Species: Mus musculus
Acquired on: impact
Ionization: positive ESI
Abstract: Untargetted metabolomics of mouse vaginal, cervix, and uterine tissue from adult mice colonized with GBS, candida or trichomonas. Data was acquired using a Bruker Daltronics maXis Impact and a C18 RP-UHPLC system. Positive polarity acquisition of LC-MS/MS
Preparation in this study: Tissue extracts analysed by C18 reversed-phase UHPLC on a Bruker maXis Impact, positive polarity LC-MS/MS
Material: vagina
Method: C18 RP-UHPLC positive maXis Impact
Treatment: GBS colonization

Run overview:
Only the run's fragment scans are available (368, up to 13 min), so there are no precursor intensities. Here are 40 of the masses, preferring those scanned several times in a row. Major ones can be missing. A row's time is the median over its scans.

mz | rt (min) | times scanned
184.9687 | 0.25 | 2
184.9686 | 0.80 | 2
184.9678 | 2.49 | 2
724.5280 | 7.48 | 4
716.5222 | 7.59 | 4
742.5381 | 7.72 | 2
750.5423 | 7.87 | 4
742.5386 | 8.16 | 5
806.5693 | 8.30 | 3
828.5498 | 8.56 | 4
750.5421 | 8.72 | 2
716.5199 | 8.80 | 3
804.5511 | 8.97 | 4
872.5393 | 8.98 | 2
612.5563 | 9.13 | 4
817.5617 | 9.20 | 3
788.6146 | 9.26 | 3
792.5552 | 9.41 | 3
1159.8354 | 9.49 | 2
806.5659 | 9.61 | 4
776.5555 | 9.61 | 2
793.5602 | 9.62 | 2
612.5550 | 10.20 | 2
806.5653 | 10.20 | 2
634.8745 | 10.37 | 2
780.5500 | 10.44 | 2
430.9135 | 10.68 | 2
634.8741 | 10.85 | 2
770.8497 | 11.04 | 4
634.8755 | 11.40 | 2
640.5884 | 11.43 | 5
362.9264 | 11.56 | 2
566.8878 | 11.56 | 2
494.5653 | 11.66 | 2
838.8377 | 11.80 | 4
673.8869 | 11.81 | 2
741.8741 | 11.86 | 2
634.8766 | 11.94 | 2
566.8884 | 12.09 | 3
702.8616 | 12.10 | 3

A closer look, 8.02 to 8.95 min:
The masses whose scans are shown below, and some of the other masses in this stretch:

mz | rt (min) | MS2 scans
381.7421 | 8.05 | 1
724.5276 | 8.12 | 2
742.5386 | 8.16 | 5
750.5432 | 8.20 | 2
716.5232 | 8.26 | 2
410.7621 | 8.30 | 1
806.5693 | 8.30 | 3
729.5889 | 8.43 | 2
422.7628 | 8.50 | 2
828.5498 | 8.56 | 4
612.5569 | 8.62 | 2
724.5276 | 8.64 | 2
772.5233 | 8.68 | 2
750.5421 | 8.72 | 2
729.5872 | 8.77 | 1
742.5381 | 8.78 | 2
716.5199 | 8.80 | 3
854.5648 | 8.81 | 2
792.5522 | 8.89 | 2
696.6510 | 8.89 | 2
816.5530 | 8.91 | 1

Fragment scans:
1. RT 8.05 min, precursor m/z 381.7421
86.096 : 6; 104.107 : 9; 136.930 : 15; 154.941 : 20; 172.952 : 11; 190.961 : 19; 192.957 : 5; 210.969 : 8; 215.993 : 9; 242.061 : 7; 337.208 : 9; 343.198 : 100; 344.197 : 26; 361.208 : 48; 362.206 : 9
No formula scored well. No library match.

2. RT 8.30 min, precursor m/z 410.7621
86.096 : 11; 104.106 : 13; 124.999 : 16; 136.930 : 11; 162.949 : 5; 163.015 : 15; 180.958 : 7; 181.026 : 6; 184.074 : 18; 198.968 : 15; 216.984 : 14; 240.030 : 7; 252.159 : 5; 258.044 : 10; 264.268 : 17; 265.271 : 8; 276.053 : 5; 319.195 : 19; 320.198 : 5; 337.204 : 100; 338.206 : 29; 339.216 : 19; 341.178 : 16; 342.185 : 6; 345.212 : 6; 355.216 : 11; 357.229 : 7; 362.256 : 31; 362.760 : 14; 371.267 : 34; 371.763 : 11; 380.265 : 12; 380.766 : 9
Neutral losses: CH4S to 362.760. No formula scored well. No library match.

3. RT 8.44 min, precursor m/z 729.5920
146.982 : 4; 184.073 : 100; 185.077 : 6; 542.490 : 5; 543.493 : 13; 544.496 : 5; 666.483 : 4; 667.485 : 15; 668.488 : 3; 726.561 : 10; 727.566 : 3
A weak lead: SM 36:2;O2, C41H81N2O6P, [M+H]+.
Peak assignments:
m/z 543.493 C33H68O3P+
m/z 184.073 C5H15NO4P+

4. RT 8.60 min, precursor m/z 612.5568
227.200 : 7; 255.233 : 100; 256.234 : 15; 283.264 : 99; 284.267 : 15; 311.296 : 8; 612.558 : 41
Ranked ion formulas (unconfirmed): C37H74NO5+, score 0.83. Under C37H74NO5+: fragments: 311.296 C20H39O2+, 283.264 C18H35O2+, 255.233 C16H31O2+, 227.200 C14H27O2+. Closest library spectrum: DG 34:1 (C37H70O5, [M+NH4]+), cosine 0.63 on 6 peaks; too weak to name it.

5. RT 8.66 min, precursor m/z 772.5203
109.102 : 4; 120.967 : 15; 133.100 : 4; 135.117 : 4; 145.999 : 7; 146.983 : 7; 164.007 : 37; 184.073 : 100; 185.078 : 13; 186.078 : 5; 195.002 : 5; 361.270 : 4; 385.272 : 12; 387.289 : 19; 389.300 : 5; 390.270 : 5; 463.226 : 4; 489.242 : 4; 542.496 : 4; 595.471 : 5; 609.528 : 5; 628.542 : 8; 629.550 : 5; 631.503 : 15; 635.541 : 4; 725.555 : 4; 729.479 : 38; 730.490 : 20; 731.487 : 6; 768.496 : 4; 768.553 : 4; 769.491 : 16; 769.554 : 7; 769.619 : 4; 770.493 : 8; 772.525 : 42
Tentative composition C43H76NNaO7P+. Another ion of the same compound would help confirm this.
Peak assignments:
m/z 772.525 precursor
m/z 730.490 C41H72NaO7P+•
m/z 729.479 C41H71NaO7P+ (C2H5N lost)
m/z 609.528 C41H69O3+
m/z 542.496 C36H64NO2+
m/z 463.226 C25H36O6P+
m/z 389.300 C23H42NaO3+
m/z 195.002 C3H9NaO6P+
m/z 164.007 C6H5NaO4+•
m/z 146.983 C4H4O4P+
m/z 145.999 C4H5NO3P+
m/z 135.117 C10H15+
m/z 109.102 C8H13+

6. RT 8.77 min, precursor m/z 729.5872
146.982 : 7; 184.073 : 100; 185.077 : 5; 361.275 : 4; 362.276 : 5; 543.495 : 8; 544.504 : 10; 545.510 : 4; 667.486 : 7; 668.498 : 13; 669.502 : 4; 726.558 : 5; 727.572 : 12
A weak lead: SM 36:2;O2, C41H81N2O6P, [M+H]+.
Peak assignments:
m/z 184.073 C5H15NO4P+

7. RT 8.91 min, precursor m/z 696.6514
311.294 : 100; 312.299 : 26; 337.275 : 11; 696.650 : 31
Tentative composition C43H86NO5+.
Possible structures for C43H86NO5 [M]+ (probability):
2-hydroxyethyl-methyl-bis(2-octadecanoyloxyethyl)azanium, CCCCCCCCCCCCCCCCCC(=O)OCC[N+](C)(CCO)CCOC(=O)CCCCCCCCCCCCCCCCC, p=0.48
none of these, p=0.52
Peak assignments:
m/z 696.650 precursor
m/z 337.275 C21H37O3+
m/z 311.294 C20H39O2+

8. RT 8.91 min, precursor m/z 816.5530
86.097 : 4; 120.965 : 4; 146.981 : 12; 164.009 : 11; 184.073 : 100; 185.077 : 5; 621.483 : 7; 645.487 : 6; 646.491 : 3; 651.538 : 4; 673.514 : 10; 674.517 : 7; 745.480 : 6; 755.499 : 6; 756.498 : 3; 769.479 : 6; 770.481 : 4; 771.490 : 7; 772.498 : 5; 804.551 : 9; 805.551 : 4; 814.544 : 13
Tentative composition C47H79NO8P+.
Peak assignments:
m/z 772.498 C44H71NO8P+ (C3H8 lost)
m/z 755.499 C45H72O7P+ (C2H7NO lost)
m/z 745.480 C43H70O8P+ (C4H9N lost)
m/z 184.073 C5H15NO4P+

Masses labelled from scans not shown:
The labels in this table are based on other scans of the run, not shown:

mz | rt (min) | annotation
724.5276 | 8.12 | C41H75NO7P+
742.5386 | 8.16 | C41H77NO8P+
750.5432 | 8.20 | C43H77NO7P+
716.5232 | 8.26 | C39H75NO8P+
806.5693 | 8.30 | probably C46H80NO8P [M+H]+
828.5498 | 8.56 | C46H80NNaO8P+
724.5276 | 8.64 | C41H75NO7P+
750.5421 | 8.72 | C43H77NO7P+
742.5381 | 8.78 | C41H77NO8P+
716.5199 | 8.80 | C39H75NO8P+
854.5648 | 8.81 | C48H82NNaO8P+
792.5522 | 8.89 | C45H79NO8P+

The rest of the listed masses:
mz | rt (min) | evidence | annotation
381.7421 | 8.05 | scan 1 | unknown
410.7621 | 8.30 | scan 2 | unknown
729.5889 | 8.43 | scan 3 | tentatively SM 36:2;O2, C41H81N2O6P [M+H]+
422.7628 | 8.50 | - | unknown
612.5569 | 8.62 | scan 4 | unknown
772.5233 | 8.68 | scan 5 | tentatively C43H76NNaO7P+
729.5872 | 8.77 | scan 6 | tentatively SM 36:2;O2, C41H81N2O6P [M+H]+
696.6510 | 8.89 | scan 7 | tentatively C43H86NO5+
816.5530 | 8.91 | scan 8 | tentatively C47H79NO8P+